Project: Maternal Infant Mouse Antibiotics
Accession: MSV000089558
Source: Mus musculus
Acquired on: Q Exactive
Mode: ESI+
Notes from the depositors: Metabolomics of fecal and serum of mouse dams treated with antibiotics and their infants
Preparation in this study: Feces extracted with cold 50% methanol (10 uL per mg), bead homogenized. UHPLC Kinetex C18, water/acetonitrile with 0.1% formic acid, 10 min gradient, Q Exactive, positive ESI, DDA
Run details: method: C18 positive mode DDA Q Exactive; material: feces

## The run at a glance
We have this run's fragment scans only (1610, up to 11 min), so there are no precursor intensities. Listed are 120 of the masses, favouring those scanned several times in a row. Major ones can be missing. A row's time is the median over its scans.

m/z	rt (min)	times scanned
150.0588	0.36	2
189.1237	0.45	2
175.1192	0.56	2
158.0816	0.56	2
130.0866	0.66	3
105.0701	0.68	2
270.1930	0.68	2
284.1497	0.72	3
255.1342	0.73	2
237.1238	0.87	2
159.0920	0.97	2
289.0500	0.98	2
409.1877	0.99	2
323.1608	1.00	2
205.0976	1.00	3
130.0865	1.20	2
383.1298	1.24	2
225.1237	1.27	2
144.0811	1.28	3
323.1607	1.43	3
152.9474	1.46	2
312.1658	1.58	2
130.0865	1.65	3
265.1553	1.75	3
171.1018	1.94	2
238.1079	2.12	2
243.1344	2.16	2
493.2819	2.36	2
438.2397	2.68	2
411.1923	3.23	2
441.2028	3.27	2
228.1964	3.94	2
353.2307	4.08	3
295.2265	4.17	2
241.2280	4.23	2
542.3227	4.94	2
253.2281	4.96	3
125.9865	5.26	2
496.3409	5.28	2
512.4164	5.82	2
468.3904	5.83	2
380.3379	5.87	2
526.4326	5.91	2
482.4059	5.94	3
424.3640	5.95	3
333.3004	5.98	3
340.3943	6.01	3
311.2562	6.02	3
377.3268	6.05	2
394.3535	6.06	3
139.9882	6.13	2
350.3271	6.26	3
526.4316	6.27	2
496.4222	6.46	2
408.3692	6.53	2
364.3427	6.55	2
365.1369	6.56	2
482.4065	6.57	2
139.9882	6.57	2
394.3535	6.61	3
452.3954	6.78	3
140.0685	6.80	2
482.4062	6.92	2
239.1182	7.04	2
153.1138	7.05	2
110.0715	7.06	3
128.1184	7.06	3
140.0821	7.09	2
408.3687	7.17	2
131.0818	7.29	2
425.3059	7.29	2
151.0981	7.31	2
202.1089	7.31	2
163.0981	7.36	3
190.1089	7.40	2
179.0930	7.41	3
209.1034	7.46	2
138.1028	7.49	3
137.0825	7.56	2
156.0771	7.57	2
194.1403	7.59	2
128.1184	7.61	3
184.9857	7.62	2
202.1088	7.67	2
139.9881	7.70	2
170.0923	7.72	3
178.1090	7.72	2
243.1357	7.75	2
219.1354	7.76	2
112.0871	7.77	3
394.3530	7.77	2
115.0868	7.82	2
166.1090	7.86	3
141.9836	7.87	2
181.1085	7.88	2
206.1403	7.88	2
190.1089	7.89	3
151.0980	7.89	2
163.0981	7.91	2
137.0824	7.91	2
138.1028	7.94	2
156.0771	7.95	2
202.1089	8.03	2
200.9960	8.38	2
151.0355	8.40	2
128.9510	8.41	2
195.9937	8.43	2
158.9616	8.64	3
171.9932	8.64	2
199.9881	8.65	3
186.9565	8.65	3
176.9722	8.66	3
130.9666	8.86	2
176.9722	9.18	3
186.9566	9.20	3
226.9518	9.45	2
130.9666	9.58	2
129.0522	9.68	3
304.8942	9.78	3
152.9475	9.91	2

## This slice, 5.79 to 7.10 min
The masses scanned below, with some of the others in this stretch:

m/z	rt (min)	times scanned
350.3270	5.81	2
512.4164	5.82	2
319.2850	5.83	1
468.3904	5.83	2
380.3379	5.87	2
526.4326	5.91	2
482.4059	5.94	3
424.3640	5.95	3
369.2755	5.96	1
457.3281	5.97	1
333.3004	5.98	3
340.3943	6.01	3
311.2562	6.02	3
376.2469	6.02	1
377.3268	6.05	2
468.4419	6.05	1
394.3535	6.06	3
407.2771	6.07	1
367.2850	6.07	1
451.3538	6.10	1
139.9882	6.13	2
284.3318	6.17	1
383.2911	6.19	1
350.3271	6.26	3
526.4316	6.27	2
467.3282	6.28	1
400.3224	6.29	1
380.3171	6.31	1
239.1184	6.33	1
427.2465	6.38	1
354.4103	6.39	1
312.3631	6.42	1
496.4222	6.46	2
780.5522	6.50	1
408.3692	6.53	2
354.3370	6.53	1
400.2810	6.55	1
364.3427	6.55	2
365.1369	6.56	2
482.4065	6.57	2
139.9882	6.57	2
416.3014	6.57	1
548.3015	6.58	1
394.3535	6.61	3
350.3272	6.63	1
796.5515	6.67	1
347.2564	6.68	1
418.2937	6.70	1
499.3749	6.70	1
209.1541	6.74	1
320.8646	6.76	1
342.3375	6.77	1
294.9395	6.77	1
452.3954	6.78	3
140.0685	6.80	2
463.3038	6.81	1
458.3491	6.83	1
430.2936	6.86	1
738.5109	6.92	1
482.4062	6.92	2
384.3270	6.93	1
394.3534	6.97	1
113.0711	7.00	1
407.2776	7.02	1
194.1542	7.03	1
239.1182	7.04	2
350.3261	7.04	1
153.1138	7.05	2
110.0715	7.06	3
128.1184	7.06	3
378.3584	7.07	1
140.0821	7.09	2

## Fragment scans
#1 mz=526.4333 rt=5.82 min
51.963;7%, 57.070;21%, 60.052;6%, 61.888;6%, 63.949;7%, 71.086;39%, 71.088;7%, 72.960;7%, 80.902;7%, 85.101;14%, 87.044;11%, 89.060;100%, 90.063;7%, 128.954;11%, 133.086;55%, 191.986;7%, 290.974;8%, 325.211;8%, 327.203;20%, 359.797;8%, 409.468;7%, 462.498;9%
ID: Tentatively CCCCCCCCCCCCCOCCOCCOCCOCCOCCOCCOCCO or a related isomer (C27H56O8, [M+NH4]+). Estimated probability 0.66. Class: Organooxygen compounds.
Assigned peaks:
  57.070 C4H9+
  71.086 C5H11+
  85.101 C6H13+
  87.044 C4H7O2+
  327.203 C14H31O8+ (loss of C13H29N)

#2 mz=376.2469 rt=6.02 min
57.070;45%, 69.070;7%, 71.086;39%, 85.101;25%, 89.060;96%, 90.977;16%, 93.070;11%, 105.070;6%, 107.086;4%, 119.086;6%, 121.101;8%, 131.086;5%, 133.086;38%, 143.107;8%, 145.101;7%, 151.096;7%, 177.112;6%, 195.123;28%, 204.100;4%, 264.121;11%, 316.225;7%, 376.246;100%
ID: Tentative composition C20H35NNaO4+. Estimated probability 0.72.
Assigned peaks:
  57.070 C4H9+
  69.070 C5H9+
  71.086 C5H11+
  85.101 C6H13+
  93.070 C7H9+
  105.070 C8H9+
  107.086 C8H11+
  119.086 C9H11+
  121.101 C9H13+
  131.086 C10H11+
  143.107 C8H15O2+
  145.101 C11H13+
  151.096 C6H15O4+
  204.100 C10H15NNaO2+ (loss of C10H20O2)
  264.121 C12H19NNaO4+ (loss of C8H16)
  316.225 C18H31NNaO2+ (loss of C2H4O2)
  376.246 precursor

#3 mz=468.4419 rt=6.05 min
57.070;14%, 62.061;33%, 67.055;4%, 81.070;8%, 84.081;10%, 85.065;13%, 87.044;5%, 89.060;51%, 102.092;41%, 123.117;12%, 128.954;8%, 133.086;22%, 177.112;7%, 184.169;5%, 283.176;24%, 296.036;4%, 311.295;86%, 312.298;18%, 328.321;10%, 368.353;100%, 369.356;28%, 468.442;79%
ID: Tentatively CCCCCCCCCCCCCCCCCC(=O)OCCN1C(C)(C)CC(O)CC1(C)C or a related isomer (C29H57NO3, [M+H]+). Estimated probability 0.51. Class: Fatty Acyls.
Assigned peaks:
  57.070 C4H9+
  62.061 C2H8NO+
  67.055 C5H7+
  81.070 C6H9+
  84.081 C5H10N+
  85.065 C5H9O+
  87.044 C4H7O2+
  102.092 C5H12NO+
  123.117 C9H15+
  184.169 C11H22NO+
  311.295 C20H39O2+ (loss of C9H19NO)
  328.321 C20H42NO2+ (loss of C9H16O)
  368.353 C23H46NO2+ (loss of C6H12O)
  468.442 precursor
Chance of each structure for C29H57NO3 [M+H]+:
  CCCCCCCCCCCCCCCCCC(=O)OCCN1C(C)(C)CC(O)CC1(C)C 0.39
  not listed 0.61

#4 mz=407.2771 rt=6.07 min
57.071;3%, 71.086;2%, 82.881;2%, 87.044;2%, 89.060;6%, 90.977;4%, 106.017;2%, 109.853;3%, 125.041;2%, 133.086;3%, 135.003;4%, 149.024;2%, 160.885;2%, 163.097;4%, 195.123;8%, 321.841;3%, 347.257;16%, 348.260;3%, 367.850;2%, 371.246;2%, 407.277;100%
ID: Tentative composition C22H40NaO5+. Another ion of the same compound would help confirm this. Estimated probability 0.65.
Assigned peaks:
  57.071 C4H9+
  71.086 C5H11+
  87.044 C4H7O2+
  163.097 C7H15O4+
  195.123 C8H19O5+
  347.257 C20H36NaO3+ (loss of C2H4O2)
  407.277 precursor

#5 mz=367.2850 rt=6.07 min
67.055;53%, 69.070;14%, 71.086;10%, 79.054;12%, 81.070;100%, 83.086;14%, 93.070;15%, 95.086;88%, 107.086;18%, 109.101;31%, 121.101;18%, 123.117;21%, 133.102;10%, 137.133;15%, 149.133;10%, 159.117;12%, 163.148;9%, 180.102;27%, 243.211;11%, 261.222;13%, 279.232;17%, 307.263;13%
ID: C22H39O4+; most likely C22H38O4 as [M+H]+. No structure assigned. Estimated probability 0.79. Class: Fatty Acyls.
Assigned peaks:
  67.055 C5H7+
  69.070 C5H9+
  71.086 C5H11+
  79.054 C6H7+
  81.070 C6H9+
  83.086 C6H11+
  93.070 C7H9+
  95.086 C7H11+
  107.086 C8H11+
  109.101 C8H13+
  121.101 C9H13+
  123.117 C9H15+
  133.102 C10H13+
  137.133 C10H17+
  149.133 C11H17+
  159.117 C12H15+
  163.148 C12H19+
  261.222 C18H29O+ (loss of C4H10O3)
  279.232 C18H31O2+ (loss of C4H8O2)
  307.263 C20H35O2+ (loss of C2H4O2)

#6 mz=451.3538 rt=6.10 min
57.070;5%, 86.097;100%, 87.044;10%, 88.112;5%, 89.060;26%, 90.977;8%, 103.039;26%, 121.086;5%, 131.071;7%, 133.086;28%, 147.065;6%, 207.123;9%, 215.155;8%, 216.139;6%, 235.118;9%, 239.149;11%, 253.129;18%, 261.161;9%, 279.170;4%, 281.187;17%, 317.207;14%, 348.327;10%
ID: C26H47N2O4+; most likely C26H46N2O4 as [M+H]+. No structure assigned. Estimated probability 0.77.
Assigned peaks:
  57.070 C4H9+
  86.097 C5H12N+
  87.044 C4H7O2+
  88.112 C5H14N+
  103.039 C4H7O3+
  121.086 C5H13O3+
  131.071 C6H11O3+
  147.065 C6H11O4+
  215.155 C14H19N2+
  216.139 C14H18NO+
  279.170 C15H23N2O3+ (loss of C11H24O)
  281.187 C15H25N2O3+ (loss of C11H22O)
  348.327 C23H42NO+ (loss of C3H5NO3)
Chance of each structure for C26H46N2O4 [M+H]+:
  CCCCCC=CCC=CCCCCCCCC(=O)NC(C(=O)NCC(=O)O)C(C)CC (in silico) 0.09
  not listed 0.91

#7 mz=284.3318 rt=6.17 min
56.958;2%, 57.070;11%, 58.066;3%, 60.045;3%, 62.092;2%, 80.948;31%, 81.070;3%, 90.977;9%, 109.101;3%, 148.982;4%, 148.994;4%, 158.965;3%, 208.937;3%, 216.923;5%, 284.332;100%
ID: Tentative composition C19H42N+. A better scan would help confirm this.

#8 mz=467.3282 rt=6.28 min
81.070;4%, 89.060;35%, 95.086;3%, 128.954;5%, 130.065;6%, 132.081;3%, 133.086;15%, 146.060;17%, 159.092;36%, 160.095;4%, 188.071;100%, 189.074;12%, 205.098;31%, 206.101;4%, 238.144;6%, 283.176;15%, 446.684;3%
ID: A weak lead: FA 18:2 amide of tryptophan, C29H42N2O3, [M+H]+. Estimated probability 0.64.
Assigned peaks:
  81.070 C6H9+
  130.065 C9H8N+
  146.060 C9H8NO+
  159.092 C10H11N2+
  188.071 C11H10NO2+
  205.098 C11H13N2O2+
  238.144 C13H20NO3+

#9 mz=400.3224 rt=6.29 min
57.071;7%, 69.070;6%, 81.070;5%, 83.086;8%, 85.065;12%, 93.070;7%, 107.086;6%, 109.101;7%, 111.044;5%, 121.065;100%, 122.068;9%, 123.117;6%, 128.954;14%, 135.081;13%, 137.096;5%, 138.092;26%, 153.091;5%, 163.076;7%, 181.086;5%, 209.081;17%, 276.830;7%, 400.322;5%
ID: A weak lead: FA 18:2 amide of tyramine, C26H41NO2, [M+H]+. A better scan would help confirm this. Estimated probability 0.59.
Assigned peaks:
  57.071 C4H9+
  69.070 C5H9+
  81.070 C6H9+
  83.086 C6H11+
  85.065 C5H9O+
  93.070 C7H9+
  107.086 C8H11+
  109.101 C8H13+
  111.044 C6H7O2+
  121.065 C8H9O+
  123.117 C9H15+
  135.081 C9H11O+
  137.096 C9H13O+
  138.092 C8H12NO+
  153.091 C9H13O2+
  163.076 C10H11O2+
  400.322 precursor

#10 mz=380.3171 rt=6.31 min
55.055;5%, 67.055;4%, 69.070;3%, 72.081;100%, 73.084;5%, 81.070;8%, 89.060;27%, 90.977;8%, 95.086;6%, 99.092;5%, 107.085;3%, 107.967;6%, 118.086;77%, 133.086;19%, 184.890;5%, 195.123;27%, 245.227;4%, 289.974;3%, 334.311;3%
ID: C23H42NO3+; most likely C23H41NO3 as [M+H]+. No structure assigned. Estimated probability 0.96. Class: Carboxylic acids and derivatives.
Assigned peaks:
  55.055 C4H7+
  67.055 C5H7+
  72.081 C4H10N+
  81.070 C6H9+
  95.086 C7H11+
  118.086 C5H12NO2+
  245.227 C18H29+ (loss of C5H13NO3)

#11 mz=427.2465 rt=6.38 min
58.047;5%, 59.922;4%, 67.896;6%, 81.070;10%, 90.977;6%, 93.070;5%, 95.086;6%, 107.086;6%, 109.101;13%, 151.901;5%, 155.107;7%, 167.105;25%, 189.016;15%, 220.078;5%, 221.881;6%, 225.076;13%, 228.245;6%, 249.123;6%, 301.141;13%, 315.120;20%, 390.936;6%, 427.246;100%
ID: Tentative composition C24H36NaO5+. A better scan would help confirm this. Estimated probability 0.78.
Assigned peaks:
  81.070 C6H9+
  93.070 C7H9+
  95.086 C7H11+
  107.086 C8H11+
  109.101 C8H13+
  155.107 C9H15O2+
  167.105 C8H16NaO2+
  189.016 C8H6NaO4+
  225.076 C11H13O5+
  301.141 C16H22NaO4+ (loss of C8H14O)
  315.120 C16H20NaO5+ (loss of C8H16)
  427.246 precursor

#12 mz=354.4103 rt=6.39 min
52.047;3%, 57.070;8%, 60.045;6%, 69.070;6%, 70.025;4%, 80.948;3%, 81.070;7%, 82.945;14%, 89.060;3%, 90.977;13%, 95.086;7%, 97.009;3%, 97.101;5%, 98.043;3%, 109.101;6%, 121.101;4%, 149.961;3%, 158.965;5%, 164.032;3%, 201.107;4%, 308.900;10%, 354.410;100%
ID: Low-mass fragments fit 121.101 C9H13+, 109.101 C8H13+, 97.101 C7H13+, 95.086 C7H11+, 89.060 C4H9O2+, 81.070 C6H9+, 69.070 C5H9+. Often a marker: 89.060 (polyethylene glycol unit); isomers are possible.

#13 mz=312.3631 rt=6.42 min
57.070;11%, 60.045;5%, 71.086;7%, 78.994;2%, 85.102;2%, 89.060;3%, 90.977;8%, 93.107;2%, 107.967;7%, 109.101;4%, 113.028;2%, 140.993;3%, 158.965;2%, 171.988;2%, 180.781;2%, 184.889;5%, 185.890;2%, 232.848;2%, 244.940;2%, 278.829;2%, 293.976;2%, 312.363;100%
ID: Low-mass fragments fit 109.101 C8H13+, 89.060 C4H9O2+, 85.102 C6H13+, 71.086 C5H11+, 60.045 C2H6NO+. Often a marker: 89.060 (polyethylene glycol unit); isomers are possible.

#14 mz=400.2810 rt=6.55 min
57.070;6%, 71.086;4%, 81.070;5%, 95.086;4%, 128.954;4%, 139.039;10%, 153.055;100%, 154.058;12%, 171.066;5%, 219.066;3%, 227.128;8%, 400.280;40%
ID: Low-mass fragments fit 153.055 C8H9O3+, 139.039 C7H7O3+.

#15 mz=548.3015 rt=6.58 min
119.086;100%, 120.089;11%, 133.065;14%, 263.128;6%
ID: Candidate ion formulas, none certain: C33H42NO6+ 0.79. Under C33H42NO6+: fragments: 263.128 C15H19O4+, 133.065 C9H9O+, 119.086 C9H11+.

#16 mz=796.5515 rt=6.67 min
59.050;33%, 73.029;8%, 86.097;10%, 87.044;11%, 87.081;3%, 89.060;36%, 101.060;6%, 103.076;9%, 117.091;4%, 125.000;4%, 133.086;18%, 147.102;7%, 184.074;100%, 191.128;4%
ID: Low-mass fragments fit 147.102 C7H15O3+, 133.086 C6H13O3+, 103.076 C5H11O2+, 101.060 C5H9O2+, 89.060 C4H9O2+, 87.044 C4H7O2+, 86.097 C5H12N+, 73.029 C3H5O2+, 59.050 C3H7O+. Often a marker: 133.086 (polyethylene glycol unit), 89.060 (polyethylene glycol unit); isomers are possible.

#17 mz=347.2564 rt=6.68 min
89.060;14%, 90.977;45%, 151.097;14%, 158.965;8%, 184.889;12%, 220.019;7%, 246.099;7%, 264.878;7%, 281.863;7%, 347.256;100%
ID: The ion is C20H36NaO3+. Another ion of the same compound would help confirm this.

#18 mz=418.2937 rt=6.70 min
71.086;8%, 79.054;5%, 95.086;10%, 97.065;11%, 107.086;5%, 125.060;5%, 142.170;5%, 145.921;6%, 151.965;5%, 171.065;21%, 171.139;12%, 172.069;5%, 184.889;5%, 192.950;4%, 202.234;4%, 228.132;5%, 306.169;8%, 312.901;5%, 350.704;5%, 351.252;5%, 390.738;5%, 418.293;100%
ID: C23H41NNaO4+; most likely C23H41NO4 as [M+Na]+. No structure assigned. Another ion of the same compound would help confirm this. Estimated probability 0.83.
Assigned peaks:
  71.086 C5H11+
  79.054 C6H7+
  95.086 C7H11+
  97.065 C6H9O+
  107.086 C8H11+
  125.060 C7H9O2+
  171.065 C8H11O4+
  171.139 C10H19O2+
  306.169 C15H25NNaO4+ (loss of C8H16)
  351.252 C19H36NaO4+ (loss of C4H5N)
  418.293 precursor

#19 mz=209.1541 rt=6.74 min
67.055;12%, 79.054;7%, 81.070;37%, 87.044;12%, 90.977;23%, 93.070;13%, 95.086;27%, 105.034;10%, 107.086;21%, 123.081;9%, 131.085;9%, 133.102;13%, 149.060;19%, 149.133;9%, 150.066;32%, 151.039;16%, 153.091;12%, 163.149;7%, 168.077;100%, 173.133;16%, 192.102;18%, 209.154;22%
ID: Tentative composition C13H21O2+.

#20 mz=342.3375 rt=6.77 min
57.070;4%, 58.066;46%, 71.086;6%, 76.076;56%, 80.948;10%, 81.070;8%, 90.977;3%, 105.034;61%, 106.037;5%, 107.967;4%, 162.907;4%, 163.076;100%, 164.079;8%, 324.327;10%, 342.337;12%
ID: C21H44NO2+; most likely C21H43NO2 as [M+H]+. No structure assigned.

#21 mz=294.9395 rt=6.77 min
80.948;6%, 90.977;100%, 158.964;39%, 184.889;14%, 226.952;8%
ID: Reads as salt cluster ion. Estimated probability 0.80.

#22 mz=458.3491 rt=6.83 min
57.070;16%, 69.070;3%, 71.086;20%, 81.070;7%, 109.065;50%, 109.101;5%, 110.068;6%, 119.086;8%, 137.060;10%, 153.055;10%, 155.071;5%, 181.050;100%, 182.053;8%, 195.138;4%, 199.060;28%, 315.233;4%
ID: Tentative composition C25H48NO6+. A better scan would help confirm this. Estimated probability 0.89.
Assigned peaks:
  57.070 C4H9+
  71.086 C5H11+
  81.070 C6H9+
  109.065 C7H9O+
  109.101 C8H13+
  119.086 C9H11+
  137.060 C8H9O2+
  153.055 C8H9O3+
  155.071 C8H11O3+
  181.050 C9H9O4+
  199.060 C9H11O5+

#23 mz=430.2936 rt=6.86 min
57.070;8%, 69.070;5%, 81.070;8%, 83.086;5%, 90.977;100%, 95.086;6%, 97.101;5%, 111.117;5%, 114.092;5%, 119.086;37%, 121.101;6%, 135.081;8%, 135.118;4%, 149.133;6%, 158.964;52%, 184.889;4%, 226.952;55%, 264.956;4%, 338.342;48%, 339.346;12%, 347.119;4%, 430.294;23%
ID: The ion is C24H41NNaO4+. Another ion of the same compound would help confirm this. Some main peaks are unassigned, so the spectrum may be mixed.

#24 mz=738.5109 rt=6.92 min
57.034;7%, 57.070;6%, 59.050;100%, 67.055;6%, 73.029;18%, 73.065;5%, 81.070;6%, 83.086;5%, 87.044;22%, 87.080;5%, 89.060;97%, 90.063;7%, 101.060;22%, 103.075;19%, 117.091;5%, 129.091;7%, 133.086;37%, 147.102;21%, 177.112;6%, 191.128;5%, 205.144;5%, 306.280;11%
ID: Low-mass fragments fit 147.102 C7H15O3+, 133.086 C6H13O3+, 129.091 C7H13O2+, 117.091 C6H13O2+, 103.075 C5H11O2+, 101.060 C5H9O2+, 89.060 C4H9O2+, 87.080 C5H11O+, 87.044 C4H7O2+, 81.070 C6H9+, 73.029 C3H5O2+, 67.055 C5H7+, 59.050 C3H7O+, 57.070 C4H9+. Often a marker: 133.086 (polyethylene glycol unit), 89.060 (polyethylene glycol unit); isomers are possible.

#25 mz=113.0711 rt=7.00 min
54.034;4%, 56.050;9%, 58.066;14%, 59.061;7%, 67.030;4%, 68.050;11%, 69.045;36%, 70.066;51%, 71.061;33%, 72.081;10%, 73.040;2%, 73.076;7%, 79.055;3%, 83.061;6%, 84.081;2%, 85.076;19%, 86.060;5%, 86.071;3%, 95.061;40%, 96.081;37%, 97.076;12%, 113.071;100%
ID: C5H9N2O+; most likely C5H8N2O as [M+H]+. No structure assigned. Estimated probability 0.82.
Assigned peaks:
  54.034 C3H4N+ (loss of C2H5NO)
  56.050 C3H6N+ (loss of C2H3NO)
  58.066 C3H8N+ (loss of C2HNO)
  59.061 C2H7N2+ (loss of C3H2O)
  67.030 C3H3N2+ (loss of C2H6O)
  68.050 C4H6N+ (loss of CH3NO)
  69.045 C3H5N2+ (loss of C2H4O)
  70.066 C4H8N+ (loss of HNCO)
  71.061 C3H7N2+ (loss of C2H2O)
  73.040 C2H5N2O+ (loss of C3H4)
  83.061 C4H7N2+ (loss of CH2O)
  85.076 C4H9N2+ (loss of CO)
  86.060 C4H8NO+ (loss of HCN)
  95.061 C5H7N2+ (loss of H2O)
  113.071 precursor
Chance of each structure for C5H8N2O [M+H]+:
  OCCn1ccnc1 0.14
  not listed 0.86

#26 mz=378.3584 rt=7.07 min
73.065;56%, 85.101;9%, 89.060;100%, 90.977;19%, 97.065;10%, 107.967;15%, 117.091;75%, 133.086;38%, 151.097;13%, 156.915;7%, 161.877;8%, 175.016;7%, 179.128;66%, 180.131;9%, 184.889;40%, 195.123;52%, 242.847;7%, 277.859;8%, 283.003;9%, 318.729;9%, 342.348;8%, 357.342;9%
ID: Tentatively 1-[2-[2-(2-methoxyethoxy)ethoxy]ethoxy]tetradecane, CCCCCCCCCCCCCCOCCOCCOCCOC or a related isomer (C21H44O4, [M+NH4]+). A better scan would help confirm this. Estimated probability 0.58.
Assigned peaks:
  73.065 C4H9O+
  85.101 C6H13+
  97.065 C6H9O+
  117.091 C6H13O2+
  151.097 C6H15O4+
  179.128 C8H19O4+ (loss of C13H29N)

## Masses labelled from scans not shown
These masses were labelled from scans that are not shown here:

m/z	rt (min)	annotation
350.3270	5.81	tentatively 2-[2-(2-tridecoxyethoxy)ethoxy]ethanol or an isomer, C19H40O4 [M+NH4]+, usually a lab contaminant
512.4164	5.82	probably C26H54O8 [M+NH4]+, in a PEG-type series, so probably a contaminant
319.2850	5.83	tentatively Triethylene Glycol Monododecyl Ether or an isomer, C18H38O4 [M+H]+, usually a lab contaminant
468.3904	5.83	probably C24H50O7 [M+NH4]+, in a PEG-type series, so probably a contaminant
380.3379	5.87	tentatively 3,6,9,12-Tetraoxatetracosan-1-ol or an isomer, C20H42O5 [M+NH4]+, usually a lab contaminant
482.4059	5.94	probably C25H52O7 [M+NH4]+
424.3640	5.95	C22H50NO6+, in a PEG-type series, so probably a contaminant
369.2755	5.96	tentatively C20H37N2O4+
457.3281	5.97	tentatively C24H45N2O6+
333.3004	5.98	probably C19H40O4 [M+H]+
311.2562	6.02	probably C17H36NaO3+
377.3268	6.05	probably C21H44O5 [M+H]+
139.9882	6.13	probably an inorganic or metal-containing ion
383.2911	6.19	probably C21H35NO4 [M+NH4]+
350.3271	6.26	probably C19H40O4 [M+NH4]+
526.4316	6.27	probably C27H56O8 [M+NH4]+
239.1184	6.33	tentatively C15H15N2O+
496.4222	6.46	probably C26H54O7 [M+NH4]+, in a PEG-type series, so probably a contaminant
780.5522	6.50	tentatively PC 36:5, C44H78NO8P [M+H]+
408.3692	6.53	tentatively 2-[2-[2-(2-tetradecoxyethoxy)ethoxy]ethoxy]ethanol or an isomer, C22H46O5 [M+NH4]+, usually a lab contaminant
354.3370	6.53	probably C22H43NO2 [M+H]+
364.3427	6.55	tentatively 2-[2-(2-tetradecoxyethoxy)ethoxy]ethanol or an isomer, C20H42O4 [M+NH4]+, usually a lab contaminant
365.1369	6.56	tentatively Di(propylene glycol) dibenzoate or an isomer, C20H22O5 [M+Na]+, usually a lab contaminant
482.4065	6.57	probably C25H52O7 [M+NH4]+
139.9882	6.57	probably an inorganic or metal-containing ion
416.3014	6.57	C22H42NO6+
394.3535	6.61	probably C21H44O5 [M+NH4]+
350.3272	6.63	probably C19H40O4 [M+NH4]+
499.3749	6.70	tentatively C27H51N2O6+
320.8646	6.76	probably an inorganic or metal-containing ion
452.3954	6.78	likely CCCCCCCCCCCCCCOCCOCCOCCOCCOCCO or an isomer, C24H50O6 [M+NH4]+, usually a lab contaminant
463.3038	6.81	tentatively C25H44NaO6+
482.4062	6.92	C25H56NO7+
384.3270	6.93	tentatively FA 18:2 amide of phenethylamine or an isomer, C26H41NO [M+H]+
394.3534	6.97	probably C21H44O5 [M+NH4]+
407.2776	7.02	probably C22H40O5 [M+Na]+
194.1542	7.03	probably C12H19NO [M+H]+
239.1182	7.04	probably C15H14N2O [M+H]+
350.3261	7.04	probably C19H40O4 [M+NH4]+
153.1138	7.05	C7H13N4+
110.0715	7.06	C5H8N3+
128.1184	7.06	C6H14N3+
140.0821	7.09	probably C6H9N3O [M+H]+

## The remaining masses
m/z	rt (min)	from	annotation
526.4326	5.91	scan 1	tentatively CCCCCCCCCCCCCOCCOCCOCCOCCOCCOCCOCCO or an isomer, C27H56O8 [M+NH4]+, usually a lab contaminant
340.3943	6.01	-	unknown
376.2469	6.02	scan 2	tentatively C20H35NNaO4+
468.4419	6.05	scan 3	tentatively CCCCCCCCCCCCCCCCCC(=O)OCCN1C(C)(C)CC(O)CC1(C)C or an isomer, C29H57NO3 [M+H]+, usually a lab contaminant
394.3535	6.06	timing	probably [M+NH4]+ of the molecule that gives 377.3268 (C21H44O5)
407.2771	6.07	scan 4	tentatively C22H40NaO5+
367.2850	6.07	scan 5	probably C22H38O4 [M+H]+
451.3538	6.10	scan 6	probably C26H46N2O4 [M+H]+
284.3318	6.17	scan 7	tentatively C19H42N+
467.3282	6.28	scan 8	tentatively FA 18:2 amide of tryptophan, C29H42N2O3 [M+H]+
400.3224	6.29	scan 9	tentatively FA 18:2 amide of tyramine, C26H41NO2 [M+H]+
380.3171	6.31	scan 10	probably C23H41NO3 [M+H]+
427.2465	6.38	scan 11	tentatively C24H36NaO5+
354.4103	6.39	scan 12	unknown
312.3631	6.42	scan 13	unknown
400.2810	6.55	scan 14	unknown
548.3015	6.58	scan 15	unknown
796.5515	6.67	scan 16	unknown
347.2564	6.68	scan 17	probably C20H36NaO3+
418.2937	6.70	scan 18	probably C23H41NO4 [M+Na]+
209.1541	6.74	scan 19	tentatively C13H21O2+
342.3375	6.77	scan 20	probably C21H43NO2 [M+H]+
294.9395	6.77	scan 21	probably a salt cluster ion
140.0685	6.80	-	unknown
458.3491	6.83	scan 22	tentatively C25H48NO6+
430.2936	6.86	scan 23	probably C24H41NNaO4+ (the spectrum may be mixed)
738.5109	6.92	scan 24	unknown
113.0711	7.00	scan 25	probably C5H8N2O [M+H]+
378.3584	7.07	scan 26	tentatively 1-[2-[2-(2-methoxyethoxy)ethoxy]ethoxy]tetradecane or an isomer, C21H44O4 [M+NH4]+, usually a lab contaminant

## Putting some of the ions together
- At 6.05 min, 2 masses probably come from one molecule, C21H44O5: 377.3268 [M+H]+ and 394.3535 [M+NH4]+.